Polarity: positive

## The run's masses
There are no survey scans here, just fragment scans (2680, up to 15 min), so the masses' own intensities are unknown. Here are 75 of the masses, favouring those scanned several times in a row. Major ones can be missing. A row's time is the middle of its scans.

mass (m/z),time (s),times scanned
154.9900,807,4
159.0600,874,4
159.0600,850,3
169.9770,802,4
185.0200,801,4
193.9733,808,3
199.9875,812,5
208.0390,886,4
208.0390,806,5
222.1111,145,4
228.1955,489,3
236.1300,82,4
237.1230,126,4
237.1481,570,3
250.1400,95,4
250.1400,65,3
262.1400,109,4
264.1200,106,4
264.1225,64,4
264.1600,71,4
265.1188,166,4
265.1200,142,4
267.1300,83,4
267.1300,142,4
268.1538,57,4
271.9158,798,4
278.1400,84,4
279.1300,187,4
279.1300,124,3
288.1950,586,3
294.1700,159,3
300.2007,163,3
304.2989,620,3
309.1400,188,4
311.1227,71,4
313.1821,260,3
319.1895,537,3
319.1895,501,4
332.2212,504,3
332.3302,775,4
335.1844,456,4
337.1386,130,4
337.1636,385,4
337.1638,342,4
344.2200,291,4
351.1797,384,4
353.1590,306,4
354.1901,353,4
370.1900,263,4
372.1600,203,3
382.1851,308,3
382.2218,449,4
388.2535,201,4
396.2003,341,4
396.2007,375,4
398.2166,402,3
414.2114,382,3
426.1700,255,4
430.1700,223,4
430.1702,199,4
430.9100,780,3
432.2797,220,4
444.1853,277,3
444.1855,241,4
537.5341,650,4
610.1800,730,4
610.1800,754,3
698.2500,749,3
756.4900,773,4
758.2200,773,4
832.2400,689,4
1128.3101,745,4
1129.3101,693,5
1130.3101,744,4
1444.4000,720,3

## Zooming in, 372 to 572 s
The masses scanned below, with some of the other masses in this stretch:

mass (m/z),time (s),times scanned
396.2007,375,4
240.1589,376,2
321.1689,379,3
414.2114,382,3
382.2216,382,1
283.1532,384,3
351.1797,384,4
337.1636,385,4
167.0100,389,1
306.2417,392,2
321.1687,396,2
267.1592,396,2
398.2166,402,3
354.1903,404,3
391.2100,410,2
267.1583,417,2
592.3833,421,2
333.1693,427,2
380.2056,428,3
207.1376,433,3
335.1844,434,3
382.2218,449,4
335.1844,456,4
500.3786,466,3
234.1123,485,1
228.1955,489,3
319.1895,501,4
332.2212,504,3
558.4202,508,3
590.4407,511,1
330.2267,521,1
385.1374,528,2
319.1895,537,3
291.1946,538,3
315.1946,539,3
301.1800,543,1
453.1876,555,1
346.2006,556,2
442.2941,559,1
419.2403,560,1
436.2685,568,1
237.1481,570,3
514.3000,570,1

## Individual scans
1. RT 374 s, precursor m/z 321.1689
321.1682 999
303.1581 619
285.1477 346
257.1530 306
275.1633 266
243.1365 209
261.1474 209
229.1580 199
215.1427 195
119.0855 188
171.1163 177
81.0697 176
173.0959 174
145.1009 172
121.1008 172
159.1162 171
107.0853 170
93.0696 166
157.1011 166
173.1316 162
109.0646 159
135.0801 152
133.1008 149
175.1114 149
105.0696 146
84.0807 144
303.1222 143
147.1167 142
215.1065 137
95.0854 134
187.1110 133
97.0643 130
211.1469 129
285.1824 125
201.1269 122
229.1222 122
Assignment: Precursor loses H2O to 303.1581, 2 H2O to 285.1477, CH2O2 to 275.1633, CH2O2 + H2O to 257.1530. Low-mass fragments fit 173.1316 C13H17+, 171.1163 C13H15+, 159.1162 C12H15+, 157.1011 C12H13+, 147.1167 C11H15+, 135.0801 C9H11O+, 119.0855 C9H11+, 109.0646 C7H9O+, 107.0853 C8H11+, 105.0696 C8H9+, 97.0643 C6H9O+, 95.0854 C7H11+, 93.0696 C7H9+, 84.0807 C5H10N+, 81.0697 C6H9+. Commonly read as 84.0807 (lysine or pipecolate immonium), though other structures fit. Formula: undetermined. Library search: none.

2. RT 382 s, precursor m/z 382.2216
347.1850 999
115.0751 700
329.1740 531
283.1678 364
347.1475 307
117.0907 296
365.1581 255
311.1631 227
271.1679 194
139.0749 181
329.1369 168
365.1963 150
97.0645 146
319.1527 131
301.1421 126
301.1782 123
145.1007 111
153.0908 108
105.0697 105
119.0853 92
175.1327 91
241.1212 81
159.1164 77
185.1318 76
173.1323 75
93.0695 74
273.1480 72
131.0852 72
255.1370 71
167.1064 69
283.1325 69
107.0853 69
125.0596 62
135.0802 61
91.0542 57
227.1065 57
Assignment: Ion C20H32NO6+, likely [M+NH4]+ of C20H28O6; structure open. A better scan would help confirm this.
Annotated peaks:
  m/z 91.0542 C7H7+
  m/z 93.0695 C7H9+
  m/z 97.0645 C6H9O+
  m/z 105.0697 C8H9+
  m/z 107.0853 C8H11+
  m/z 115.0751 C6H11O2+
  m/z 117.0907 C6H13O2+
  m/z 119.0853 C9H11+
  m/z 125.0596 C7H9O2+
  m/z 131.0852 C10H11+
  m/z 135.0802 C9H11O+
  m/z 139.0749 C8H11O2+
  m/z 153.0908 C9H13O2+
  m/z 159.1164 C12H15+
  m/z 167.1064 C10H15O2+
  m/z 173.1323 C13H17+
  m/z 175.1327 C9H19O3+
  m/z 185.1318 C14H17+
  m/z 255.1370 C17H19O2+
  m/z 271.1679 C18H23O2+
  m/z 273.1480 C17H21O3+
  m/z 283.1325 C18H19O3+
  m/z 283.1678 C19H23O2+
  m/z 301.1421 C18H21O4+
  m/z 301.1782 C19H25O3+
  m/z 311.1631 C20H23O3+
  m/z 319.1527 C18H23O5+
  m/z 329.1740 C20H25O4+
  m/z 347.1850 C20H27O5+

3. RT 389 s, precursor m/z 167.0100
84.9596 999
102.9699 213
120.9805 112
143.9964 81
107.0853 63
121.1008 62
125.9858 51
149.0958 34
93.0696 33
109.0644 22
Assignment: Reads as calcium adduct ion (CaC3H8N2O2Na+).

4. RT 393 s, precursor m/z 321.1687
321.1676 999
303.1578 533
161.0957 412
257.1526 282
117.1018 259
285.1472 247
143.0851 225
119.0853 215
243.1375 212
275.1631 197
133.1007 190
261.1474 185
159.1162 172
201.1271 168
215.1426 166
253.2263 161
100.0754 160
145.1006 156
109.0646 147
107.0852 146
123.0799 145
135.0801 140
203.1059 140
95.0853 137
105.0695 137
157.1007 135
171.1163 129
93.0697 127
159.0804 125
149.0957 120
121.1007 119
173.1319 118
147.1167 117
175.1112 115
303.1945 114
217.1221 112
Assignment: Ion C18H25O5+, likely [M+H]+ of C18H24O5; structure open.
Annotated peaks:
  m/z 93.0697 C7H9+
  m/z 95.0853 C7H11+
  m/z 105.0695 C8H9+
  m/z 107.0852 C8H11+
  m/z 109.0646 C7H9O+
  m/z 119.0853 C9H11+
  m/z 123.0799 C8H11O+
  m/z 135.0801 C9H11O+
  m/z 143.0851 C11H11+
  m/z 147.1167 C11H15+
  m/z 149.0957 C10H13O+
  m/z 157.1007 C12H13+
  m/z 159.0804 C11H11O+
  m/z 159.1162 C12H15+
  m/z 161.0957 C11H13O+
  m/z 171.1163 C13H15+
  m/z 173.1319 C13H17+
  m/z 175.1112 C12H15O+
  m/z 201.1271 C14H17O+
  m/z 203.1059 C13H15O2+
  m/z 215.1426 C15H19O+
  m/z 217.1221 C14H17O2+
  m/z 243.1375 C16H19O2+
  m/z 257.1526 C17H21O2+
  m/z 261.1474 C16H21O3+
  m/z 275.1631 C17H23O3+
  m/z 285.1472 C18H21O3+
  m/z 303.1578 C18H23O4+
  m/z 321.1676 C18H25O5+ precursor

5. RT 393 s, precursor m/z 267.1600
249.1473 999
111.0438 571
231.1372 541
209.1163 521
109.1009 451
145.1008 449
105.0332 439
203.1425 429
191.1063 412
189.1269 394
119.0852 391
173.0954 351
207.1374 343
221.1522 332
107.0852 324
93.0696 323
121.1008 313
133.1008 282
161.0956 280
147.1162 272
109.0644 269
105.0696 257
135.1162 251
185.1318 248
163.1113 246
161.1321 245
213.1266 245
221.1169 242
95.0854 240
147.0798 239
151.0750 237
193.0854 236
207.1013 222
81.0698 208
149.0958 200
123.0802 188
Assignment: Ion C15H23O4+, likely [M+H]+ of C15H22O4; structure open.
Annotated peaks:
  m/z 81.0698 C6H9+
  m/z 93.0696 C7H9+
  m/z 95.0854 C7H11+
  m/z 105.0332 C7H5O+
  m/z 105.0696 C8H9+
  m/z 107.0852 C8H11+
  m/z 109.0644 C7H9O+
  m/z 109.1009 C8H13+
  m/z 111.0438 C6H7O2+
  m/z 119.0852 C9H11+
  m/z 123.0802 C8H11O+
  m/z 135.1162 C10H15+
  m/z 147.0798 C10H11O+
  m/z 147.1162 C11H15+
  m/z 149.0958 C10H13O+
  m/z 151.0750 C9H11O2+
  m/z 161.0956 C11H13O+
  m/z 161.1321 C12H17+
  m/z 163.1113 C11H15O+
  m/z 173.0954 C12H13O+
  m/z 185.1318 C14H17+
  m/z 189.1269 C13H17O+
  m/z 191.1063 C12H15O2+
  m/z 193.0854 C11H13O3+
  m/z 203.1425 C14H19O+
  m/z 207.1013 C12H15O3+
  m/z 207.1374 C13H19O2+
  m/z 209.1163 C12H17O3+
  m/z 213.1266 C15H17O+
  m/z 221.1169 C13H17O3+
  m/z 221.1522 C14H21O2+
  m/z 231.1372 C15H19O2+
  m/z 249.1473 C15H21O3+

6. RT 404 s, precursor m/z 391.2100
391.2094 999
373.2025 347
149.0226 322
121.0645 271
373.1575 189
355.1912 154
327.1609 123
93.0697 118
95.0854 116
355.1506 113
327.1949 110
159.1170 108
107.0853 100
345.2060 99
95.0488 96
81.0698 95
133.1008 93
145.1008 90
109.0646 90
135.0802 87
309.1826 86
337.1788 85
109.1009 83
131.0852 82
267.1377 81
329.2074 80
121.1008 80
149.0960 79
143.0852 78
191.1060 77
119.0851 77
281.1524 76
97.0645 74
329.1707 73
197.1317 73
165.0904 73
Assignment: Ion formula probably C22H31O6+.
Annotated peaks:
  m/z 81.0698 C6H9+
  m/z 93.0697 C7H9+
  m/z 95.0488 C6H7O+
  m/z 95.0854 C7H11+
  m/z 97.0645 C6H9O+
  m/z 107.0853 C8H11+
  m/z 109.0646 C7H9O+
  m/z 109.1009 C8H13+
  m/z 119.0851 C9H11+
  m/z 121.0645 C8H9O+
  m/z 131.0852 C10H11+
  m/z 135.0802 C9H11O+
  m/z 143.0852 C11H11+
  m/z 149.0226 C8H5O3+
  m/z 149.0960 C10H13O+
  m/z 159.1170 C12H15+
  m/z 165.0904 C10H13O2+
  m/z 191.1060 C12H15O2+
  m/z 197.1317 C15H17+
  m/z 281.1524 C19H21O2+
  m/z 327.1949 C21H27O3+
  m/z 337.1788 C22H25O3+
  m/z 345.2060 C21H29O4+
  m/z 391.2094 C22H31O6+ precursor

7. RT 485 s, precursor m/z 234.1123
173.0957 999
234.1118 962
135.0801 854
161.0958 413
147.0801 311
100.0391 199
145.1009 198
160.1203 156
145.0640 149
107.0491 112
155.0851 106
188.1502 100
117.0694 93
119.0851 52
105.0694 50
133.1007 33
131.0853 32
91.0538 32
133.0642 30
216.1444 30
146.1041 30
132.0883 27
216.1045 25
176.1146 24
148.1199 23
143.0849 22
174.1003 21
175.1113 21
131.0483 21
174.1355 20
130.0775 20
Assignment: The ion is C13H16NO3+. Class: Phenol ethers.
Annotated peaks:
  m/z 100.0391 C4H6NO2+
  m/z 105.0694 C8H9+
  m/z 107.0491 C7H7O+
  m/z 117.0694 C9H9+
  m/z 119.0851 C9H11+
  m/z 135.0801 C9H11O+
  m/z 145.0640 C10H9O+
  m/z 147.0801 C10H11O+
  m/z 155.0851 C12H11+
  m/z 161.0958 C11H13O+
  m/z 173.0957 C12H13O+
  m/z 234.1118 C13H16NO3+ precursor

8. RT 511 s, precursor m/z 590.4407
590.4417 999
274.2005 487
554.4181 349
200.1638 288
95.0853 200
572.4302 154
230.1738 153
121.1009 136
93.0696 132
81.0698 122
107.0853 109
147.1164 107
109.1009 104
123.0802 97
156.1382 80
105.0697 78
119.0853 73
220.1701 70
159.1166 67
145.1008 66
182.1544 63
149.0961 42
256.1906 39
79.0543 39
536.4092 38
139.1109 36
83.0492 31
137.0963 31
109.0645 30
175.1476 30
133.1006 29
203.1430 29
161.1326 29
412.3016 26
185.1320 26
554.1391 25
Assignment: The ion is C35H60NO6+.
Annotated peaks:
  m/z 79.0543 C6H7+
  m/z 81.0698 C6H9+
  m/z 83.0492 C5H7O+
  m/z 93.0696 C7H9+
  m/z 95.0853 C7H11+
  m/z 105.0697 C8H9+
  m/z 107.0853 C8H11+
  m/z 109.0645 C7H9O+
  m/z 109.1009 C8H13+
  m/z 119.0853 C9H11+
  m/z 123.0802 C8H11O+
  m/z 137.0963 C9H13O+
  m/z 139.1109 C9H15O+
  m/z 147.1164 C11H15+
  m/z 149.0961 C10H13O+
  m/z 156.1382 C9H18NO+
  m/z 159.1166 C12H15+
  m/z 161.1326 C12H17+
  m/z 175.1476 C13H19+
  m/z 182.1544 C11H20NO+
  m/z 185.1320 C14H17+
  m/z 200.1638 C11H22NO2+
  m/z 203.1430 C14H19O+
  m/z 230.1738 C12H24NO3+
  m/z 256.1906 C14H26NO3+
  m/z 274.2005 C14H28NO4+
  m/z 536.4092 C35H54NO3+
  m/z 554.4181 C35H56NO4+
  m/z 572.4302 C35H58NO5+
  m/z 590.4417 C35H60NO6+ precursor

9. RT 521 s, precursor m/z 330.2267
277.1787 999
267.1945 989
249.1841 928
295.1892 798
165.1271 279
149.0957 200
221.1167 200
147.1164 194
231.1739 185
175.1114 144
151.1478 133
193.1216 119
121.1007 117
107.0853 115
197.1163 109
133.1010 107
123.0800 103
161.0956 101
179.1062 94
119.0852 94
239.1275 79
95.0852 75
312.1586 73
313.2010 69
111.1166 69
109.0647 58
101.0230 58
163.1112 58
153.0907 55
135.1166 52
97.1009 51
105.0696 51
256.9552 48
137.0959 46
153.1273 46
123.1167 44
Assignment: The ion is C17H32NO5+.
Annotated peaks:
  m/z 95.0852 C7H11+
  m/z 97.1009 C7H13+
  m/z 101.0230 C4H5O3+
  m/z 105.0696 C8H9+
  m/z 107.0853 C8H11+
  m/z 109.0647 C7H9O+
  m/z 111.1166 C8H15+
  m/z 119.0852 C9H11+
  m/z 123.0800 C8H11O+
  m/z 123.1167 C9H15+
  m/z 135.1166 C10H15+
  m/z 137.0959 C9H13O+
  m/z 147.1164 C11H15+
  m/z 149.0957 C10H13O+
  m/z 151.1478 C11H19+
  m/z 153.0907 C9H13O2+
  m/z 153.1273 C10H17O+
  m/z 161.0956 C11H13O+
  m/z 163.1112 C11H15O+
  m/z 165.1271 C11H17O+
  m/z 175.1114 C12H15O+
  m/z 179.1062 C11H15O2+
  m/z 197.1163 C11H17O3+
  m/z 231.1739 C16H23O+
  m/z 249.1841 C16H25O2+
  m/z 267.1945 C16H27O3+
  m/z 277.1787 C17H25O3+
  m/z 295.1892 C17H27O4+
  m/z 313.2010 C17H29O5+

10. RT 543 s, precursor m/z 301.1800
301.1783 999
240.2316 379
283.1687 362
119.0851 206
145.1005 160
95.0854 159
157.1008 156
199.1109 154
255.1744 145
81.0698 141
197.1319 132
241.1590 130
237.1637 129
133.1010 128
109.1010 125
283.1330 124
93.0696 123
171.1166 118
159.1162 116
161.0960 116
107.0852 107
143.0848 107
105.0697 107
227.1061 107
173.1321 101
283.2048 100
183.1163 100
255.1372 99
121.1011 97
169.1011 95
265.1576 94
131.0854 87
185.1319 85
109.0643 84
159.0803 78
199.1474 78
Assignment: The ion is C19H25O3+.
Annotated peaks:
  m/z 81.0698 C6H9+
  m/z 93.0696 C7H9+
  m/z 95.0854 C7H11+
  m/z 105.0697 C8H9+
  m/z 107.0852 C8H11+
  m/z 109.0643 C7H9O+
  m/z 109.1010 C8H13+
  m/z 119.0851 C9H11+
  m/z 131.0854 C10H11+
  m/z 143.0848 C11H11+
  m/z 157.1008 C12H13+
  m/z 159.0803 C11H11O+
  m/z 159.1162 C12H15+
  m/z 161.0960 C11H13O+
  m/z 169.1011 C13H13+
  m/z 171.1166 C13H15+
  m/z 173.1321 C13H17+
  m/z 183.1163 C14H15+
  m/z 185.1319 C14H17+
  m/z 197.1319 C15H17+
  m/z 199.1109 C14H15O+
  m/z 199.1474 C15H19+
  m/z 227.1061 C15H15O2+
  m/z 237.1637 C18H21+
  m/z 255.1372 C17H19O2+
  m/z 255.1744 C18H23O+
  m/z 265.1576 C19H21O+
  m/z 283.1687 C19H23O2+
  m/z 301.1783 C19H25O3+ precursor

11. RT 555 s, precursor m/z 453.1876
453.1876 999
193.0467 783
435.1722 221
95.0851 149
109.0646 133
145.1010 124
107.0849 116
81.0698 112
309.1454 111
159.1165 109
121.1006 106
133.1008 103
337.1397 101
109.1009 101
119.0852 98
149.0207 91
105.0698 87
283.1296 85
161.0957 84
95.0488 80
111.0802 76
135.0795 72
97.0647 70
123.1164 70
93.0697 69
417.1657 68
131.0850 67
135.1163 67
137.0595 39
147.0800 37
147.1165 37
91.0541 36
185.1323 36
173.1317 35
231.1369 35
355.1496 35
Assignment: Ion C24H30NaO7+, likely [M+Na]+ of C24H30O7; structure open.
Annotated peaks:
  m/z 81.0698 C6H9+
  m/z 91.0541 C7H7+
  m/z 93.0697 C7H9+
  m/z 95.0488 C6H7O+
  m/z 95.0851 C7H11+
  m/z 97.0647 C6H9O+
  m/z 105.0698 C8H9+
  m/z 107.0849 C8H11+
  m/z 109.0646 C7H9O+
  m/z 109.1009 C8H13+
  m/z 111.0802 C7H11O+
  m/z 119.0852 C9H11+
  m/z 123.1164 C9H15+
  m/z 131.0850 C10H11+
  m/z 135.0795 C9H11O+
  m/z 135.1163 C10H15+
  m/z 137.0595 C8H9O2+
  m/z 147.0800 C10H11O+
  m/z 147.1165 C11H15+
  m/z 149.0207 C6H6NaO3+
  m/z 159.1165 C12H15+
  m/z 161.0957 C11H13O+
  m/z 173.1317 C13H17+
  m/z 185.1323 C14H17+
  m/z 193.0467 C8H10NaO4+
  m/z 231.1369 C15H19O2+
  m/z 283.1296 C16H20NaO3+
  m/z 309.1454 C18H22NaO3+
  m/z 337.1397 C19H22NaO4+
  m/z 355.1496 C19H24NaO5+
  m/z 453.1876 C24H30NaO7+ precursor

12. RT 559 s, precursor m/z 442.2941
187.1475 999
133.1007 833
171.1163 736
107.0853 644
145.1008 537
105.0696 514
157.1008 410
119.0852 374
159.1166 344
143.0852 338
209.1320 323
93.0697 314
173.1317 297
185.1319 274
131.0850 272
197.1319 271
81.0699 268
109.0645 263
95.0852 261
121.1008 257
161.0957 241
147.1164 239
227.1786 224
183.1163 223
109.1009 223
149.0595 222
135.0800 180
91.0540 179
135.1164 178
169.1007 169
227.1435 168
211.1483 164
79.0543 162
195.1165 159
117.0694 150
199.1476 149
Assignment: The ion is C27H40NO4+.
Annotated peaks:
  m/z 79.0543 C6H7+
  m/z 81.0699 C6H9+
  m/z 91.0540 C7H7+
  m/z 93.0697 C7H9+
  m/z 95.0852 C7H11+
  m/z 105.0696 C8H9+
  m/z 107.0853 C8H11+
  m/z 109.0645 C7H9O+
  m/z 109.1009 C8H13+
  m/z 117.0694 C9H9+
  m/z 119.0852 C9H11+
  m/z 131.0850 C10H11+
  m/z 135.0800 C9H11O+
  m/z 135.1164 C10H15+
  m/z 143.0852 C11H11+
  m/z 147.1164 C11H15+
  m/z 149.0595 C9H9O2+
  m/z 157.1008 C12H13+
  m/z 159.1166 C12H15+
  m/z 161.0957 C11H13O+
  m/z 169.1007 C13H13+
  m/z 171.1163 C13H15+
  m/z 173.1317 C13H17+
  m/z 183.1163 C14H15+
  m/z 185.1319 C14H17+
  m/z 187.1475 C14H19+
  m/z 195.1165 C15H15+
  m/z 197.1319 C15H17+
  m/z 199.1476 C15H19+
  m/z 209.1320 C16H17+
  m/z 211.1483 C16H19+
  m/z 227.1786 C17H23+

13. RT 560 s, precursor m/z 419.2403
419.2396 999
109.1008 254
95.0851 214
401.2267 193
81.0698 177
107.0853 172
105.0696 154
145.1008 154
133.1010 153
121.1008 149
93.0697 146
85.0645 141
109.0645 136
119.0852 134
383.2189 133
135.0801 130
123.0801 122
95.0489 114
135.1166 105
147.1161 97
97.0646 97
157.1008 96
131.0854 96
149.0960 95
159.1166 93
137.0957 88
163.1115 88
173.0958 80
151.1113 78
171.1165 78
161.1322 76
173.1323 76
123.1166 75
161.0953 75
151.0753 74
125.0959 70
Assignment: The ion is C24H35O6+.
Annotated peaks:
  m/z 81.0698 C6H9+
  m/z 85.0645 C5H9O+
  m/z 93.0697 C7H9+
  m/z 95.0489 C6H7O+
  m/z 95.0851 C7H11+
  m/z 97.0646 C6H9O+
  m/z 105.0696 C8H9+
  m/z 107.0853 C8H11+
  m/z 109.0645 C7H9O+
  m/z 109.1008 C8H13+
  m/z 119.0852 C9H11+
  m/z 123.0801 C8H11O+
  m/z 123.1166 C9H15+
  m/z 125.0959 C8H13O+
  m/z 131.0854 C10H11+
  m/z 135.0801 C9H11O+
  m/z 135.1166 C10H15+
  m/z 137.0957 C9H13O+
  m/z 147.1161 C11H15+
  m/z 149.0960 C10H13O+
  m/z 151.0753 C9H11O2+
  m/z 151.1113 C10H15O+
  m/z 157.1008 C12H13+
  m/z 159.1166 C12H15+
  m/z 161.0953 C11H13O+
  m/z 161.1322 C12H17+
  m/z 163.1115 C11H15O+
  m/z 171.1165 C13H15+
  m/z 173.0958 C12H13O+
  m/z 173.1323 C13H17+
  m/z 419.2396 C24H35O6+ precursor

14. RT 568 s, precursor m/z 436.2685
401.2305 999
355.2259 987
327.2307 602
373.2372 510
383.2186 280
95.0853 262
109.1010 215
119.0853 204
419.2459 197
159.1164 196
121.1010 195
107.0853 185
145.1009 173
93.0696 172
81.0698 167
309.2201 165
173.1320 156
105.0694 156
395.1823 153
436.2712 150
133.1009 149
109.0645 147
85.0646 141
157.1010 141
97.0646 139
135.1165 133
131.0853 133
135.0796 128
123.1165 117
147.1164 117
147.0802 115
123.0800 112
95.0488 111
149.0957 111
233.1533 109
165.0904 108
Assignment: Ion C24H38NO6+, likely [M+NH4]+ of C24H34O6; structure open.
Annotated peaks:
  m/z 81.0698 C6H9+
  m/z 85.0646 C5H9O+
  m/z 93.0696 C7H9+
  m/z 95.0488 C6H7O+
  m/z 95.0853 C7H11+
  m/z 97.0646 C6H9O+
  m/z 105.0694 C8H9+
  m/z 107.0853 C8H11+
  m/z 109.0645 C7H9O+
  m/z 109.1010 C8H13+
  m/z 119.0853 C9H11+
  m/z 123.0800 C8H11O+
  m/z 123.1165 C9H15+
  m/z 131.0853 C10H11+
  m/z 135.0796 C9H11O+
  m/z 135.1165 C10H15+
  m/z 147.0802 C10H11O+
  m/z 147.1164 C11H15+
  m/z 149.0957 C10H13O+
  m/z 157.1010 C12H13+
  m/z 159.1164 C12H15+
  m/z 165.0904 C10H13O2+
  m/z 173.1320 C13H17+
  m/z 233.1533 C15H21O2+
  m/z 309.2201 C22H29O+
  m/z 327.2307 C22H31O2+
  m/z 355.2259 C23H31O3+
  m/z 373.2372 C23H33O4+
  m/z 401.2305 C24H33O5+
  m/z 436.2712 C24H38NO6+ precursor
Chance of each structure for C24H34O6 [M+NH4]+:
  CC(C)C1=CC23CCC4C(C)(C(=O)O)CCCC4(C)C2CC1C(C(=O)O)C3C(=O)O: 0.16
  CC(C)C1=CC23CCC4C(C)(C(=O)O)CCCC4(C)C2CC1C(OC=O)C3C(=O)O: 0.04
  not listed: 0.80

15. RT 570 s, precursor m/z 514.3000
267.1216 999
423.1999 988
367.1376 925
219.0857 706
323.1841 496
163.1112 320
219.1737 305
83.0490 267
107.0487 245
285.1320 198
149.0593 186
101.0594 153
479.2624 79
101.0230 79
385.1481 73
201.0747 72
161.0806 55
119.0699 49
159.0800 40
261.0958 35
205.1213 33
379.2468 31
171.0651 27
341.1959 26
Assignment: Ion C26H44NO9+, likely [M+NH4]+ of C26H40O9; structure open.
Annotated peaks:
  m/z 83.0490 C5H7O+
  m/z 101.0230 C4H5O3+
  m/z 101.0594 C5H9O2+
  m/z 107.0487 C7H7O+
  m/z 119.0699 C5H11O3+
  m/z 149.0593 C9H9O2+
  m/z 161.0806 C7H13O4+
  m/z 163.1112 C11H15O+
  m/z 201.0747 C9H13O5+
  m/z 219.0857 C9H15O6+
  m/z 219.1737 C15H23O+
  m/z 267.1216 C14H19O5+
  m/z 285.1320 C14H21O6+
  m/z 323.1841 C18H27O5+
  m/z 385.1481 C18H25O9+
  m/z 479.2624 C26H39O8+
Chance of each structure for C26H40O9 [M+NH4]+:
  CC(C)(C)c1cc(CCC(=O)OCC(CO)(CO)COC(=O)CCC(=O)O)cc(C(C)(C)C)c1O (in silico): 0.17
  not listed: 0.83

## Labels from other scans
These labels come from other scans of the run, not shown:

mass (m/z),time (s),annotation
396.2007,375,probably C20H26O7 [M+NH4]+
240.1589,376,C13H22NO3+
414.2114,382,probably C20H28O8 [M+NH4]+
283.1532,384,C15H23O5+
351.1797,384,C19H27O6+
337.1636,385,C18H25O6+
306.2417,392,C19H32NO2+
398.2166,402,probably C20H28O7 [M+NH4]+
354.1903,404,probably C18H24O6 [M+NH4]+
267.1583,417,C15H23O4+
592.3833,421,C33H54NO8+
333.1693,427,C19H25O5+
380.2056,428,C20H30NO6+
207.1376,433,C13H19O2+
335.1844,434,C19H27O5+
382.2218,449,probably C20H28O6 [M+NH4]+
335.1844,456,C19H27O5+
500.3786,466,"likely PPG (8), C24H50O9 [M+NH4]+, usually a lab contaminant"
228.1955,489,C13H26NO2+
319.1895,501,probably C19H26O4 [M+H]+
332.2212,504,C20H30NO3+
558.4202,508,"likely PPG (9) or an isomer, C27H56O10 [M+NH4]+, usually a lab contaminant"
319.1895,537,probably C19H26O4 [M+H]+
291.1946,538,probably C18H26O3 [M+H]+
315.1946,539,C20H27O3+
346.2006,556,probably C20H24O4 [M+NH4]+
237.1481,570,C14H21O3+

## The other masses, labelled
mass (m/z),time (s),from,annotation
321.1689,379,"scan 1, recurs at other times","not assigned (perhaps background, or a peak's tail)"
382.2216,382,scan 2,probably C20H28O6 [M+NH4]+
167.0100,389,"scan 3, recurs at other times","probably a calcium adduct ion (perhaps background, or a peak's tail)"
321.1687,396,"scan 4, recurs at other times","probably C18H24O5 [M+H]+ (perhaps background, or a peak's tail)"
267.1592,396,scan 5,probably C15H22O4 [M+H]+
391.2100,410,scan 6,tentatively C22H31O6+
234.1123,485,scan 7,C13H16NO3+
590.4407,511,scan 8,C35H60NO6+
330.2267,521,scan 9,C17H32NO5+
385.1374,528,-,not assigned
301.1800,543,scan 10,C19H25O3+
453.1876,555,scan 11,probably C24H30O7 [M+Na]+
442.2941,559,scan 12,C27H40NO4+
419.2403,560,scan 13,C24H35O6+
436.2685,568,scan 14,probably C24H34O6 [M+NH4]+
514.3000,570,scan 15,probably C26H40O9 [M+NH4]+